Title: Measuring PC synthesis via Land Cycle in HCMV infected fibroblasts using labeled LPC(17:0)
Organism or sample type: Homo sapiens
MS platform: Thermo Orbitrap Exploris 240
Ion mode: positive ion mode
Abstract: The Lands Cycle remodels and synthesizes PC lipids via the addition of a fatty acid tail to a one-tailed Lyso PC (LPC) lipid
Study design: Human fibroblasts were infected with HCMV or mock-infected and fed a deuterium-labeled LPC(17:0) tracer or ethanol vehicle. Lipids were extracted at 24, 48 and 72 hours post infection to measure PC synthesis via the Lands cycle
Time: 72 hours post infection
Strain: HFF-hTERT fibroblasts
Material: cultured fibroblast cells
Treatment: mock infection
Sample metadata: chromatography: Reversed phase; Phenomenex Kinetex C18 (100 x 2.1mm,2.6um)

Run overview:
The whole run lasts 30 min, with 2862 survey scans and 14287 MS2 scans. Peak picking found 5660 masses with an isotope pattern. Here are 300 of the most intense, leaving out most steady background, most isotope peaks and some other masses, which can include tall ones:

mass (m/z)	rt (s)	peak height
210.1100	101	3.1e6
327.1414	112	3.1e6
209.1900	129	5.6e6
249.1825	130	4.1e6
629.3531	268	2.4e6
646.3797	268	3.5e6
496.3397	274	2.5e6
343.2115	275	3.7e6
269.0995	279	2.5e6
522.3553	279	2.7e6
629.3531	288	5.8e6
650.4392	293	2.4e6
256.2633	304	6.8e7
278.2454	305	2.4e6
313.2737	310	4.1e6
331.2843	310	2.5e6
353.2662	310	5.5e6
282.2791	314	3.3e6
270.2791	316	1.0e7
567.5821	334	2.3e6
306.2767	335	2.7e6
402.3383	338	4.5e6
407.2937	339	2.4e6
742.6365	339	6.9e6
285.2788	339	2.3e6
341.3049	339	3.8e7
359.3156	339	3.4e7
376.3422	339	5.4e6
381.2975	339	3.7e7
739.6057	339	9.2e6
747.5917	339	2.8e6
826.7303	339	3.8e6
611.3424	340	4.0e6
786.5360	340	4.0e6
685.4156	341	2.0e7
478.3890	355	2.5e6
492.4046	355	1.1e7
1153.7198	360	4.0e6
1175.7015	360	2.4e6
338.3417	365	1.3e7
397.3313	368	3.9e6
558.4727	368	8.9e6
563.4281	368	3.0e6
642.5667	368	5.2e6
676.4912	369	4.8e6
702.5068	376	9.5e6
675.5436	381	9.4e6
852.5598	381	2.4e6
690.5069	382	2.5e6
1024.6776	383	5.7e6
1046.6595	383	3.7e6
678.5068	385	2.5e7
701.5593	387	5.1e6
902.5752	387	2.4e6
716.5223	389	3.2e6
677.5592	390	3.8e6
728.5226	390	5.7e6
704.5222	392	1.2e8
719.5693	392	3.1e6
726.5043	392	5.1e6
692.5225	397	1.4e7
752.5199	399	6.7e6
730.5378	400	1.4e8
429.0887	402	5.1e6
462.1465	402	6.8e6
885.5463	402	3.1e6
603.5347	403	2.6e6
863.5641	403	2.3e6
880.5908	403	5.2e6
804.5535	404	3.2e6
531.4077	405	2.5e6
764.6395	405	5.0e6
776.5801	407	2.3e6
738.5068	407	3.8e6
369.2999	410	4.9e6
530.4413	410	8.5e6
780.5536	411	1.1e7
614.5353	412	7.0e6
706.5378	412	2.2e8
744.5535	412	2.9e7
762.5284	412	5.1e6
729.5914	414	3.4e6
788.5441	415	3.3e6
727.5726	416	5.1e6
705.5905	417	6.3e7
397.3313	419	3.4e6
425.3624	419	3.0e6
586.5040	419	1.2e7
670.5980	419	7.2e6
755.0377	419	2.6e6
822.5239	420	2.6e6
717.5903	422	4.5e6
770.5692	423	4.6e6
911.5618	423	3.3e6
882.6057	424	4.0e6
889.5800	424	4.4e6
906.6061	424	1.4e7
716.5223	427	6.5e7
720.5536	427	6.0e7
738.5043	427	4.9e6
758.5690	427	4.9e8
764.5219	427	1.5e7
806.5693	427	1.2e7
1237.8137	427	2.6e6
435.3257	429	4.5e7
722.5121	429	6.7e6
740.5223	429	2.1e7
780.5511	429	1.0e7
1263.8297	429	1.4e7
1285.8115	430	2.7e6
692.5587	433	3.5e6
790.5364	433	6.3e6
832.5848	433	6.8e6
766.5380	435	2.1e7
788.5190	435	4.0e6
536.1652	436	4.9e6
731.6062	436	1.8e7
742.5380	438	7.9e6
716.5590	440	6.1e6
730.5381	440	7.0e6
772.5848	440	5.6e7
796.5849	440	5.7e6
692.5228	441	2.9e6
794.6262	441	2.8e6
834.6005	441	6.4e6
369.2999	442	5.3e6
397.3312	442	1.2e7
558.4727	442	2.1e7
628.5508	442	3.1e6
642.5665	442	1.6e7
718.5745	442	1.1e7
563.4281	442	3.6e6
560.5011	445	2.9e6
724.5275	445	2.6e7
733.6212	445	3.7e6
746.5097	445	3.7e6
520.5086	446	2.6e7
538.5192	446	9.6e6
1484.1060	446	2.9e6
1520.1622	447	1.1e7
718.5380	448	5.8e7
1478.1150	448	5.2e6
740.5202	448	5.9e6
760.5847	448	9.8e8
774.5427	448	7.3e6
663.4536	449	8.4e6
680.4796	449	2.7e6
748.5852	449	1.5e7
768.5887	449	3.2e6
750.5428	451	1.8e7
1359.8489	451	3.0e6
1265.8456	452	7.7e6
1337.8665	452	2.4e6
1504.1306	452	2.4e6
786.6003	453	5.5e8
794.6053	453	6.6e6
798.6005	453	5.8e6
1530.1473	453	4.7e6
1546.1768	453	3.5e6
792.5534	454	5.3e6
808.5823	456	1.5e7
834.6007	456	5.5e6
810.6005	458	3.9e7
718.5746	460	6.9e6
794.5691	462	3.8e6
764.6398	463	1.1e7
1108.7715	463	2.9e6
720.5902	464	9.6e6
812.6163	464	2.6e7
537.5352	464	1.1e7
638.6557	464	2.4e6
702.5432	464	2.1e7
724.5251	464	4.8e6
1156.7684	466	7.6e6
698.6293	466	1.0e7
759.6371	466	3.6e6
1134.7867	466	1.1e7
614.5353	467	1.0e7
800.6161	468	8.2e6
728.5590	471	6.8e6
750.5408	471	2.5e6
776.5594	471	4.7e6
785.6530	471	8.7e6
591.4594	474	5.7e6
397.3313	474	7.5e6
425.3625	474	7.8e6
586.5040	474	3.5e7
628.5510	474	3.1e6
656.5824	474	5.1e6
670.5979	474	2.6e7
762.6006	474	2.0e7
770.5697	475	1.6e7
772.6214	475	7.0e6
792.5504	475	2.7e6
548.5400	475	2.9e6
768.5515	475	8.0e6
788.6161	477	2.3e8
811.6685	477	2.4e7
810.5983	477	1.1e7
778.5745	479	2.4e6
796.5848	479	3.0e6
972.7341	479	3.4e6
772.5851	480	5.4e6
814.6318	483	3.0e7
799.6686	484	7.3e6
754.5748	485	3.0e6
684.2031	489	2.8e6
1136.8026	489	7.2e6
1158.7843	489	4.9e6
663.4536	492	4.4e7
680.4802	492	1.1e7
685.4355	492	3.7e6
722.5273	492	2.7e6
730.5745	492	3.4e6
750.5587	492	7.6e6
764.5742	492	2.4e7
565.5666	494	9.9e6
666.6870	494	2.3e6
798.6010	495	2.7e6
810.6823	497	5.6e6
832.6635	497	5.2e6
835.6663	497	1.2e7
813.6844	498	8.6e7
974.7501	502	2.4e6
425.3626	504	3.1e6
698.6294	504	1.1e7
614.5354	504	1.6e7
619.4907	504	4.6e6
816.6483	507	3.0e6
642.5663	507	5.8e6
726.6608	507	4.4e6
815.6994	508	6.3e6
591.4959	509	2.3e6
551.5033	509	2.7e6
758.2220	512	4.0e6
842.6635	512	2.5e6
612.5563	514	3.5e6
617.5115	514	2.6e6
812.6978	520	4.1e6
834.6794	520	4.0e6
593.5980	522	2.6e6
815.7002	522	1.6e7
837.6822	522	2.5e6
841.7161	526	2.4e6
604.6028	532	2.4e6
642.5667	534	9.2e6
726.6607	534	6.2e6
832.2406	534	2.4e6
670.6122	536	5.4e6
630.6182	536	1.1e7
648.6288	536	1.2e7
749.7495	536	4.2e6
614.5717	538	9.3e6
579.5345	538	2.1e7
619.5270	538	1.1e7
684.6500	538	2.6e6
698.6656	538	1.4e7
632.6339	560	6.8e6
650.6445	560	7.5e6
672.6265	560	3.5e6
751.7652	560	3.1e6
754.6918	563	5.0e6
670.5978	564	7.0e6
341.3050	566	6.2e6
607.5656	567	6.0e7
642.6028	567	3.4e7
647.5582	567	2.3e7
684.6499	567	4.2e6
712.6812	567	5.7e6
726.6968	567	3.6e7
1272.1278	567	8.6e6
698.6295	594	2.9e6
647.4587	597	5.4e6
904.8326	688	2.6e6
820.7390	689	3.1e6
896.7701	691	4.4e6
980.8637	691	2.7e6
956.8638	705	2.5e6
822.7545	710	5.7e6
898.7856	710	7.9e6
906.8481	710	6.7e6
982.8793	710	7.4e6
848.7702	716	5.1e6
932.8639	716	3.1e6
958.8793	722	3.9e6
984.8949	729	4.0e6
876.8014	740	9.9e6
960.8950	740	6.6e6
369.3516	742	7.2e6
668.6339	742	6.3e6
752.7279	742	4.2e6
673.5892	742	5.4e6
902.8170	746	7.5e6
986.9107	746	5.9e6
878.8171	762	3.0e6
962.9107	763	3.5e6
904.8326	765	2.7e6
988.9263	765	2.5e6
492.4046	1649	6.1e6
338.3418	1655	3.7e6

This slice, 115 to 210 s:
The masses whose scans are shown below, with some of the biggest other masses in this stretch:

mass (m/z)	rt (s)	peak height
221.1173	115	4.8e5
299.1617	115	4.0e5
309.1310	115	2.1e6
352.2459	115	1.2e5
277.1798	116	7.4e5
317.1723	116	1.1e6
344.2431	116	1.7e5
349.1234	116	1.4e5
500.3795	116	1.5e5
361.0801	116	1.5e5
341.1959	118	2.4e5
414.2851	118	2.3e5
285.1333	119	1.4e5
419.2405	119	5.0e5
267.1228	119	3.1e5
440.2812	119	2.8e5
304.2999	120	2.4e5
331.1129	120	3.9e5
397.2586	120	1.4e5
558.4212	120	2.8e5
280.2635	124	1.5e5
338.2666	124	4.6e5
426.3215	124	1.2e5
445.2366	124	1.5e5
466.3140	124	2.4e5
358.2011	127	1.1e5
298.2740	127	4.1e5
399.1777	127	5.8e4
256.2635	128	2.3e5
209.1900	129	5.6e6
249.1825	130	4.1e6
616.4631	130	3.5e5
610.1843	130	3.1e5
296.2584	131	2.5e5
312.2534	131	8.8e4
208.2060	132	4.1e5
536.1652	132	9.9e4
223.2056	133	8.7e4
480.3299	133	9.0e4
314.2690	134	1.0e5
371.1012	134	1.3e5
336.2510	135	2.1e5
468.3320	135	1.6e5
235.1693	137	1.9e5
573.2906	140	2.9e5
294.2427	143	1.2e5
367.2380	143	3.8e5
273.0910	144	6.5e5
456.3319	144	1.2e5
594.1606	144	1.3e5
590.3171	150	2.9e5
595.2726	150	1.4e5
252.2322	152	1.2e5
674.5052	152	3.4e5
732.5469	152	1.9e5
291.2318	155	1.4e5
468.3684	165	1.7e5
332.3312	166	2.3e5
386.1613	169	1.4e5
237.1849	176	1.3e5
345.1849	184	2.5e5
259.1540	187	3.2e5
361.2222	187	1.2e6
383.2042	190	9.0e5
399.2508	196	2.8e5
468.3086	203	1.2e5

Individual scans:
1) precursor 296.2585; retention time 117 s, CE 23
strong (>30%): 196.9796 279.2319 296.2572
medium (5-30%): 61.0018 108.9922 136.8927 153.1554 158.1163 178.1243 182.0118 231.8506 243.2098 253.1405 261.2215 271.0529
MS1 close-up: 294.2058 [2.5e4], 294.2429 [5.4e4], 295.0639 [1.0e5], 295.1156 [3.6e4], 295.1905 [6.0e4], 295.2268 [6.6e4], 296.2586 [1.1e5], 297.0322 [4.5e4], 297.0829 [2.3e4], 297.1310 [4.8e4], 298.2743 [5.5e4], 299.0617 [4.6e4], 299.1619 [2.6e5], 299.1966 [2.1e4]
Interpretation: The ion is C18H34NO2+.
Peak assignments:
- m/z 296.2572 C18H34NO2+ precursor
- m/z 279.2319 C18H31O2+ (loss of NH3)
- m/z 261.2215 C18H29O+ (loss of H2O + NH3)
- m/z 243.2098 C18H27+ (loss of 2 H2O + NH3)

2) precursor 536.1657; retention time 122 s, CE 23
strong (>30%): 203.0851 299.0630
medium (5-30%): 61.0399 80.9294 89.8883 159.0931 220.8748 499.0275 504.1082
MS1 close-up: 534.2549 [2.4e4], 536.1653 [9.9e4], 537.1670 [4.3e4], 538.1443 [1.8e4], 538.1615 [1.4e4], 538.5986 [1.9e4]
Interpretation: Likely siloxane background ion. This scan alone may not settle the call.

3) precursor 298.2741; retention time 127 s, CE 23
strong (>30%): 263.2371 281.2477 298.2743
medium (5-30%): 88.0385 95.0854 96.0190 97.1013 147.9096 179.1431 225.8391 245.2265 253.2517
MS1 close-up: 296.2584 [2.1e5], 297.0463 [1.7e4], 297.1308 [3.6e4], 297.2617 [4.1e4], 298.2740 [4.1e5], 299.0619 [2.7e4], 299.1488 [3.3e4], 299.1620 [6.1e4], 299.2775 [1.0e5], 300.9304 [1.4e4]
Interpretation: The ion is C18H36NO2+.
Peak assignments:
- m/z 298.2743 C18H36NO2+ precursor
- m/z 281.2477 C18H33O2+ (loss of NH3)
- m/z 263.2371 C18H31O+ (loss of H2O + NH3)
- m/z 253.2517 C17H33O+ (loss of CH3NO)
- m/z 245.2265 C18H29+ (loss of 2 H2O + NH3)
- m/z 97.1013 C7H13+
- m/z 95.0854 C7H11+
- m/z 88.0385 C3H6NO2+

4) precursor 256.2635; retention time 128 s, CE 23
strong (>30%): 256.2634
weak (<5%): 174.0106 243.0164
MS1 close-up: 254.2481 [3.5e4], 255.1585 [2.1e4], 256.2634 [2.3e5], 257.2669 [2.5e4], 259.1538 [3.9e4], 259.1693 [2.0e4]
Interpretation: Best ion formula, uncertain: C16H34NO+. This scan alone may not settle the call.

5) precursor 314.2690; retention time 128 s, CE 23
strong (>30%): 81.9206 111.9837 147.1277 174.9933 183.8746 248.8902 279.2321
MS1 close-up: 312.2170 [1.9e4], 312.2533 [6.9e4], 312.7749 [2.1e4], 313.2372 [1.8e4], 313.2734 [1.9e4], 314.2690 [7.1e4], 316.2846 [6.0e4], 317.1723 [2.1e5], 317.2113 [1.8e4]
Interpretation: The ion is C18H36NO3+. Some main peaks are unassigned, so the spectrum may be mixed.

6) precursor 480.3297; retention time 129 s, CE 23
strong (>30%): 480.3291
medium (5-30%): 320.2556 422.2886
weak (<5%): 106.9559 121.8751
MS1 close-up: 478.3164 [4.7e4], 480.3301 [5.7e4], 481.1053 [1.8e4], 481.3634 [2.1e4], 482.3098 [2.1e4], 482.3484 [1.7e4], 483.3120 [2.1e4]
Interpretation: Best ion formula, uncertain: C25H47NNaO6+.
Peak assignments:
- m/z 480.3291 C25H47NNaO6+ precursor
- m/z 422.2886 C22H41NNaO5+ (loss of C3H6O)
- m/z 320.2556 C18H35NNaO2+

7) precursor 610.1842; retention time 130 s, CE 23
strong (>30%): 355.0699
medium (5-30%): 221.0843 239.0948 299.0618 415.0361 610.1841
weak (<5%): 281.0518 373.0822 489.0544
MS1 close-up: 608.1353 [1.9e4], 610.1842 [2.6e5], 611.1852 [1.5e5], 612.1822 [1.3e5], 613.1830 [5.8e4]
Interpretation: Likely siloxane background ion.

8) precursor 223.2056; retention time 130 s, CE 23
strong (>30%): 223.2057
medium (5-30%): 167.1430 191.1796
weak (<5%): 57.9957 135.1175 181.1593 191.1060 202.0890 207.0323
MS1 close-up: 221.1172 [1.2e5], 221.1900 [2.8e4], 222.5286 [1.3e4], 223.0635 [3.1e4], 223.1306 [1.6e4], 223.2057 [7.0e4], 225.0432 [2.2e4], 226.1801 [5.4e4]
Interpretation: The ion is C15H27O+.
Peak assignments:
- m/z 223.2057 C15H27O+ precursor
- m/z 191.1796 C14H23+ (loss of CH4O)
- m/z 181.1593 C12H21O+ (loss of C3H6)
- m/z 167.1430 C11H19O+ (loss of C4H8)
- m/z 135.1175 C10H15+ (loss of C5H12O)

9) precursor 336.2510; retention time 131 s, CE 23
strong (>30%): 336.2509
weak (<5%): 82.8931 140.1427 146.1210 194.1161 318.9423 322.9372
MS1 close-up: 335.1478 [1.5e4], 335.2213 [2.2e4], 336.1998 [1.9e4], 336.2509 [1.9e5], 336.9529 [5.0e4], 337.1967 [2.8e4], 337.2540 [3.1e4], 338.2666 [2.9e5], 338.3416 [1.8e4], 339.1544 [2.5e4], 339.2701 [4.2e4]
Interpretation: The ion is C18H35NNaO3+. Another ion of the same compound would help confirm this.

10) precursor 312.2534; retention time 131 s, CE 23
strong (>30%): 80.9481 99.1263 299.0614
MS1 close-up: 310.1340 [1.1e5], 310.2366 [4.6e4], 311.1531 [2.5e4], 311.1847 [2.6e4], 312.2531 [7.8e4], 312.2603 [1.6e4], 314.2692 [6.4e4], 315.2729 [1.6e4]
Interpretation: Best ion formula, uncertain: C18H34NO3+. Another ion of the same compound would help confirm this. Some main peaks are unassigned, so the spectrum may be mixed.

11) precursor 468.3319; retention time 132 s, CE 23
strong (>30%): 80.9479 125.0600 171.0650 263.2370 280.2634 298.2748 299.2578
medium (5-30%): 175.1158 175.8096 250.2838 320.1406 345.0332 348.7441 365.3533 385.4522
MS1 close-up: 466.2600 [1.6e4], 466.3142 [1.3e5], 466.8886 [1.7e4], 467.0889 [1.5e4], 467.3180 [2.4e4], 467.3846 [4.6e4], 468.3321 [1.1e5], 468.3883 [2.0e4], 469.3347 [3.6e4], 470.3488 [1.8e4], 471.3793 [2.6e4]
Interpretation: Not annotated.

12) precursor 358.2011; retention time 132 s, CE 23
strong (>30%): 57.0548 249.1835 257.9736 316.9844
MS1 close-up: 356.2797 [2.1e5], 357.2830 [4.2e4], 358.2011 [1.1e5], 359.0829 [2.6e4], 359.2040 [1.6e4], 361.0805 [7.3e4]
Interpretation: Best ion formula, uncertain: C21H28NO4+. This scan alone may not settle the call.

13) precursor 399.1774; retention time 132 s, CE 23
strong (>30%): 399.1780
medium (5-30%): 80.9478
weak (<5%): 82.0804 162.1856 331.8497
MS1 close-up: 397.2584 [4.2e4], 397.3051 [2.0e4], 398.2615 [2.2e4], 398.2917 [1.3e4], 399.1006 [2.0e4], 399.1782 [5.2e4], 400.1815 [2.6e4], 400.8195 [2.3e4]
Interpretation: Best ion formula, uncertain: C21H28NaO6+. This scan alone may not settle the call.

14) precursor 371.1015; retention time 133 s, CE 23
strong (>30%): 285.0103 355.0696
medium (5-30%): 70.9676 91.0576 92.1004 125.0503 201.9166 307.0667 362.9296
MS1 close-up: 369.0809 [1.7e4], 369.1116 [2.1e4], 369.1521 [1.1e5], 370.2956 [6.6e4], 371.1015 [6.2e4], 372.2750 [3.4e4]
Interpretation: Likely siloxane background ion. This scan alone may not settle the call.

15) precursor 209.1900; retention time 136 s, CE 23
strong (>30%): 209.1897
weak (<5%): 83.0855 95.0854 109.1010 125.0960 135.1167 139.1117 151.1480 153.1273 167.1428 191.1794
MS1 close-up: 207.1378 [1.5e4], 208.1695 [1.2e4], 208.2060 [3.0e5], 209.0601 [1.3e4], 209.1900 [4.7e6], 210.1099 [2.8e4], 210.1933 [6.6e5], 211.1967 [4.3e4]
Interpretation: The ion is C14H25O+.
Peak assignments:
- m/z 209.1897 C14H25O+ precursor
- m/z 191.1794 C14H23+ (loss of H2O)
- m/z 167.1428 C11H19O+ (loss of C3H6)
- m/z 153.1273 C10H17O+ (loss of C4H8)
- m/z 151.1480 C11H19+ (loss of C3H6O)
- m/z 139.1117 C9H15O+ (loss of C5H10)
- m/z 135.1167 C10H15+ (loss of C4H10O)
- m/z 125.0960 C8H13O+ (loss of C6H12)
- m/z 109.1010 C8H13+
- m/z 95.0854 C7H11+
- m/z 83.0855 C6H11+

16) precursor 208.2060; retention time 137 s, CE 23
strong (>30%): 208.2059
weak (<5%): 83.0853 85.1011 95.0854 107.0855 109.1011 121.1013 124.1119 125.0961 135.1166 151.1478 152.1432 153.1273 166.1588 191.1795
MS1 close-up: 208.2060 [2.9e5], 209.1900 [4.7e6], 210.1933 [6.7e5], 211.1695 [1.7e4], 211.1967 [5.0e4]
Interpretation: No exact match. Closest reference: 2,4,7,9-Tetramethyl-5-decyne-4,7-diol, CC(C)CC(C)(O)C#CC(C)(O)CC(C)C ([M+H-H2O]+ 209.1900), shifted by -0.9840 (+HN -O). Ion formula C14H26N+. Probably O replaced by NH (such as acid to amide); the site is not known. The link is tentative.
Peak assignments:
- m/z 208.2059 C14H26N+ precursor
- m/z 191.1795 C14H23+ (loss of NH3)
- m/z 166.1588 C11H20N+ (loss of C3H6)
- m/z 152.1432 C10H18N+ (loss of C4H8)
- m/z 135.1166 C10H15+ (loss of C4H11N)
- m/z 124.1119 C8H14N+ (loss of C6H12)
- m/z 121.1013 C9H13+ (loss of C5H13N)
- m/z 109.1011 C8H13+ (loss of C6H13N)
- m/z 107.0855 C8H11+
- m/z 95.0854 C7H11+
- m/z 85.1011 C6H13+
- m/z 83.0853 C6H11+

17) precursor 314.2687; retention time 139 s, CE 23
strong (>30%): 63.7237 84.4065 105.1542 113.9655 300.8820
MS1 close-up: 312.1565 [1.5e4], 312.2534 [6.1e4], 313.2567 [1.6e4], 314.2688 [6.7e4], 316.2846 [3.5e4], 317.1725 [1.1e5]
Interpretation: Best ion formula, uncertain: C18H36NO3+. This scan alone may not settle the call. Some main peaks are unassigned, so the spectrum may be mixed.

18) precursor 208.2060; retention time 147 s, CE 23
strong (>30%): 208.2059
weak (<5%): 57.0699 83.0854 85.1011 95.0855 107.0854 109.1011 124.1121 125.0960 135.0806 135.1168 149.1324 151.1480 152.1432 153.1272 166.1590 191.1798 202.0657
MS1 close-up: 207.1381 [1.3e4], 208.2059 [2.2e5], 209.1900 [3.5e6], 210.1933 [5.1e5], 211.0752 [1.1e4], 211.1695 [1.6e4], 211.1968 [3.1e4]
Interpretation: C14H26N+; most likely C14H25N as [M+H]+. No structure assigned.
Candidates for C14H25N [M+H]+, with the chance of each:
- 0.10 tetradec-7-enenitrile, CCCCCCC=CCCCCCC#N
- 0.90 none of these
Peak assignments:
- m/z 208.2059 C14H26N+ precursor
- m/z 191.1798 C14H23+ (loss of NH3)
- m/z 166.1590 C11H20N+ (loss of C3H6)
- m/z 152.1432 C10H18N+ (loss of C4H8)
- m/z 151.1480 C11H19+ (loss of C3H7N)
- m/z 149.1324 C11H17+ (loss of C3H9N)
- m/z 135.1168 C10H15+ (loss of C4H11N)
- m/z 124.1121 C8H14N+ (loss of C6H12)
- m/z 109.1011 C8H13+ (loss of C6H13N)
- m/z 107.0854 C8H11+
- m/z 95.0855 C7H11+
- m/z 85.1011 C6H13+
- m/z 83.0854 C6H11+
- m/z 57.0699 C4H9+

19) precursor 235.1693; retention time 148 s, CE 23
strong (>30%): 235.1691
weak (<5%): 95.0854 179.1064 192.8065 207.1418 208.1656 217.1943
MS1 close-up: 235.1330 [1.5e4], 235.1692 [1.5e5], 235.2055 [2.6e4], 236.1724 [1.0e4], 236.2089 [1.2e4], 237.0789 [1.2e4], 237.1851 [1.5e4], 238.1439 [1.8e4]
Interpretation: Best ion formula, uncertain: C15H23O2+.

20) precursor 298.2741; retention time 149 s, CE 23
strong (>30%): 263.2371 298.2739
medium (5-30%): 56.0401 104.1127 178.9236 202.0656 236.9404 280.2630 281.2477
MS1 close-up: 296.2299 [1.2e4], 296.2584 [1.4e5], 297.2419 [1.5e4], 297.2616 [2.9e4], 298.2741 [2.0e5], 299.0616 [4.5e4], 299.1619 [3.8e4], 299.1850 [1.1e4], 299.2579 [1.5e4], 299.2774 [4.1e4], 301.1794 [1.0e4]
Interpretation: The ion is C18H36NO2+.

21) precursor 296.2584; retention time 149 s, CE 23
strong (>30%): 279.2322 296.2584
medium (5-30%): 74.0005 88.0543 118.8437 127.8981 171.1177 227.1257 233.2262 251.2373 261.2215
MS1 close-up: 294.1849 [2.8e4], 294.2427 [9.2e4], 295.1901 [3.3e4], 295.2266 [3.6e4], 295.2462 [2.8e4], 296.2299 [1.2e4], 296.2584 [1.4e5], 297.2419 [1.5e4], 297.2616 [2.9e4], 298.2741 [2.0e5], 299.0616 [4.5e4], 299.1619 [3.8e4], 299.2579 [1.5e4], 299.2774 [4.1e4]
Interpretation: The ion is C18H34NO2+.
Peak assignments:
- m/z 296.2584 C18H34NO2+ precursor
- m/z 279.2322 C18H31O2+ (loss of NH3)
- m/z 261.2215 C18H29O+ (loss of H2O + NH3)
- m/z 251.2373 C17H31O+ (loss of CH3NO)
- m/z 233.2262 C17H29+ (loss of CH5NO2)

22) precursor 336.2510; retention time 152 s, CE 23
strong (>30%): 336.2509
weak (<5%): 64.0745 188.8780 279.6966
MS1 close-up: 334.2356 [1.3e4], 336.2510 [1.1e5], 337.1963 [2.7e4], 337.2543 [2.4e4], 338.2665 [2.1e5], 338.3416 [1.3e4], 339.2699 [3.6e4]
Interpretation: Best ion formula, uncertain: C18H35NNaO3+. Another ion of the same compound would help confirm this.

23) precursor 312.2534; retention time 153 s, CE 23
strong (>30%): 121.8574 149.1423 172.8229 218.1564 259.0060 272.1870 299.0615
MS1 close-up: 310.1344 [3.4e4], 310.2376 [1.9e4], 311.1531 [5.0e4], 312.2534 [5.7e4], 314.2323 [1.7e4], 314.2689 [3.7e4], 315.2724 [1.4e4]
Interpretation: Best ion formula, uncertain: C18H34NO3+. Another ion of the same compound would help confirm this. Some main peaks are unassigned, so the spectrum may be mixed.

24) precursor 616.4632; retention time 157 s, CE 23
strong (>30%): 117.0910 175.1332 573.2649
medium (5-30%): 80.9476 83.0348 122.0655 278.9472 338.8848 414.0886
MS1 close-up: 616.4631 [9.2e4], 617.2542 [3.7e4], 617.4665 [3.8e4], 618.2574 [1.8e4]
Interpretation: The ion is C30H66NO11+. This scan alone may not settle the call.

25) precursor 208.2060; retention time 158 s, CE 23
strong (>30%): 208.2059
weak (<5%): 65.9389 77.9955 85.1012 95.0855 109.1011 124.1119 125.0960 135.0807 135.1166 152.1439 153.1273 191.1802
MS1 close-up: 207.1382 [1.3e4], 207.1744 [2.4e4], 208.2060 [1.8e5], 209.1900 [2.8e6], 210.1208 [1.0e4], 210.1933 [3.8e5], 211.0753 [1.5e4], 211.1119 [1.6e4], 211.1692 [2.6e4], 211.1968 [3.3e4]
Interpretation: C14H26N+; most likely C14H25N as [M+H]+. No structure assigned.
Candidates for C14H25N [M+H]+, with the chance of each:
- 0.10 tetradec-7-enenitrile, CCCCCCC=CCCCCCC#N
- 0.90 none of these
Peak assignments:
- m/z 208.2059 C14H26N+ precursor
- m/z 191.1802 C14H23+ (loss of NH3)
- m/z 152.1439 C10H18N+ (loss of C4H8)
- m/z 135.1166 C10H15+ (loss of C4H11N)
- m/z 124.1119 C8H14N+ (loss of C6H12)
- m/z 109.1011 C8H13+ (loss of C6H13N)
- m/z 95.0855 C7H11+
- m/z 85.1012 C6H13+

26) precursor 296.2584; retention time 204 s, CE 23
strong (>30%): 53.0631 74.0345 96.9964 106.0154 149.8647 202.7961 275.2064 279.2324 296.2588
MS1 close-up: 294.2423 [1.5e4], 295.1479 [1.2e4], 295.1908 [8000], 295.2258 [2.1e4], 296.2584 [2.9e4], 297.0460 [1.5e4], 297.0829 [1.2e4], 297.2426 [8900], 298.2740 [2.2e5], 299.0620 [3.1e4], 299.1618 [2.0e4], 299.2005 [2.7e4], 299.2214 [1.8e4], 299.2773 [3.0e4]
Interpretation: Best ion formula, uncertain: C18H34NO2+. Some main peaks are unassigned, so the spectrum may be mixed.

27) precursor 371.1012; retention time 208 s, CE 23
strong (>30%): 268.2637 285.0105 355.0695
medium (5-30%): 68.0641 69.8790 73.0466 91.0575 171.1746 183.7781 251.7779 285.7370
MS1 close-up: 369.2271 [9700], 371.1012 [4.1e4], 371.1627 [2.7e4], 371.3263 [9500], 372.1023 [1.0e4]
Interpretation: Likely siloxane background ion. This scan alone may not settle the call.

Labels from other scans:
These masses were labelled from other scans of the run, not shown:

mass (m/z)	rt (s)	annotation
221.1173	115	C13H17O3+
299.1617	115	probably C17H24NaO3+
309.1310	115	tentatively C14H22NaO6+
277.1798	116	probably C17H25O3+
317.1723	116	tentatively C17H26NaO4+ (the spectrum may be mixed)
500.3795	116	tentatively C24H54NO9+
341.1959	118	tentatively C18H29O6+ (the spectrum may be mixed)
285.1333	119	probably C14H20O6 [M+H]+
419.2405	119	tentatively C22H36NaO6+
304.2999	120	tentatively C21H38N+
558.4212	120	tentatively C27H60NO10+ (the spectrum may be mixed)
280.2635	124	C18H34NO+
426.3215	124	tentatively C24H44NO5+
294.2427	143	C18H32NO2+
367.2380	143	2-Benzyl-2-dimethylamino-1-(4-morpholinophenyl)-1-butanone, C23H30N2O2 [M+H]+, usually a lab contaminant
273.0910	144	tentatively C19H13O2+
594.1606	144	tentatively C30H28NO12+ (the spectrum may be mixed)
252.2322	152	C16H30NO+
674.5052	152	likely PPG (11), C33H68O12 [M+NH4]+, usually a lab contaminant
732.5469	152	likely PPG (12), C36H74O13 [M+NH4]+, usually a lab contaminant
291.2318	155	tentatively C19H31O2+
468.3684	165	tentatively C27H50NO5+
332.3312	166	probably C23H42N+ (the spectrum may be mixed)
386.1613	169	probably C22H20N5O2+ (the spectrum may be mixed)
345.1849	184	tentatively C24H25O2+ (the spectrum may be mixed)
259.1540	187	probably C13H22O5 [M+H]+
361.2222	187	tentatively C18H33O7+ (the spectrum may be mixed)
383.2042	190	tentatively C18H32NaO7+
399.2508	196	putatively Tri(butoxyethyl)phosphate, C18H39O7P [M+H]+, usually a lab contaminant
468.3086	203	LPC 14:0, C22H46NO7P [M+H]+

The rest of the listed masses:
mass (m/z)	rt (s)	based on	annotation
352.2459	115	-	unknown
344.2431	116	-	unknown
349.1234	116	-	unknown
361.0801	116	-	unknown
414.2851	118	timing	probably [M+NH4]+ of the molecule that gives 419.2405 (tentatively C22H36O6)
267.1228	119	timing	probably [M+H-H2O]+ of the molecule that gives 285.1333 (C14H20O6)
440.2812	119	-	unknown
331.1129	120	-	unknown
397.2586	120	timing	probably [M+H]+ of the molecule that gives 419.2405 (tentatively C22H36O6)
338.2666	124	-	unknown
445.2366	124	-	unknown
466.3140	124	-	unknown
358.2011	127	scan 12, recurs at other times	tentatively C21H28NO4+ (perhaps background, or a peak's tail)
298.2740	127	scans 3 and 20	C18H36NO2+
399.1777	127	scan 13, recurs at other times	tentatively C21H28NaO6+ (perhaps background, or a peak's tail)
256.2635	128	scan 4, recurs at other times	tentatively C16H34NO+ (perhaps background, or a peak's tail)
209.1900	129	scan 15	C14H25O+
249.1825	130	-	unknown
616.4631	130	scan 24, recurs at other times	probably C30H66NO11+ (perhaps background, or a peak's tail)
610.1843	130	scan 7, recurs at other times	probably a siloxane background ion (perhaps background, or a peak's tail)
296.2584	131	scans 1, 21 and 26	C18H34NO2+
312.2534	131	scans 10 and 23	tentatively C18H34NO3+ (the spectrum may be mixed)
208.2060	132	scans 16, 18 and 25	probably C14H25N [M+H]+
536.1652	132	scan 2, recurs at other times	probably a siloxane background ion (perhaps background, or a peak's tail)
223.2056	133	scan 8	C15H27O+
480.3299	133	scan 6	tentatively C25H47NNaO6+
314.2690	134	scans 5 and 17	probably C18H36NO3+ (the spectrum may be mixed)
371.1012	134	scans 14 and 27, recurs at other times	probably a siloxane background ion (perhaps background, or a peak's tail)
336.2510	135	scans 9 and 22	probably C18H35NNaO3+
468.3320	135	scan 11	unknown
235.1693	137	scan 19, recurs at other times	tentatively C15H23O2+ (perhaps background, or a peak's tail)
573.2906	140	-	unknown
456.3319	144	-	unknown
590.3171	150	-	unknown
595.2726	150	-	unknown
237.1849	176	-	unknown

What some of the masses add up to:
- At 119 s, 2 masses probably come from one molecule, C14H20O6: 285.1333 [M+H]+ and 267.1228 [M+H-H2O]+.
- At 119 s, 3 masses probably come from one molecule, C22H36O6: 419.2405 [M+Na]+, 397.2586 [M+H]+ and 414.2851 [M+NH4]+.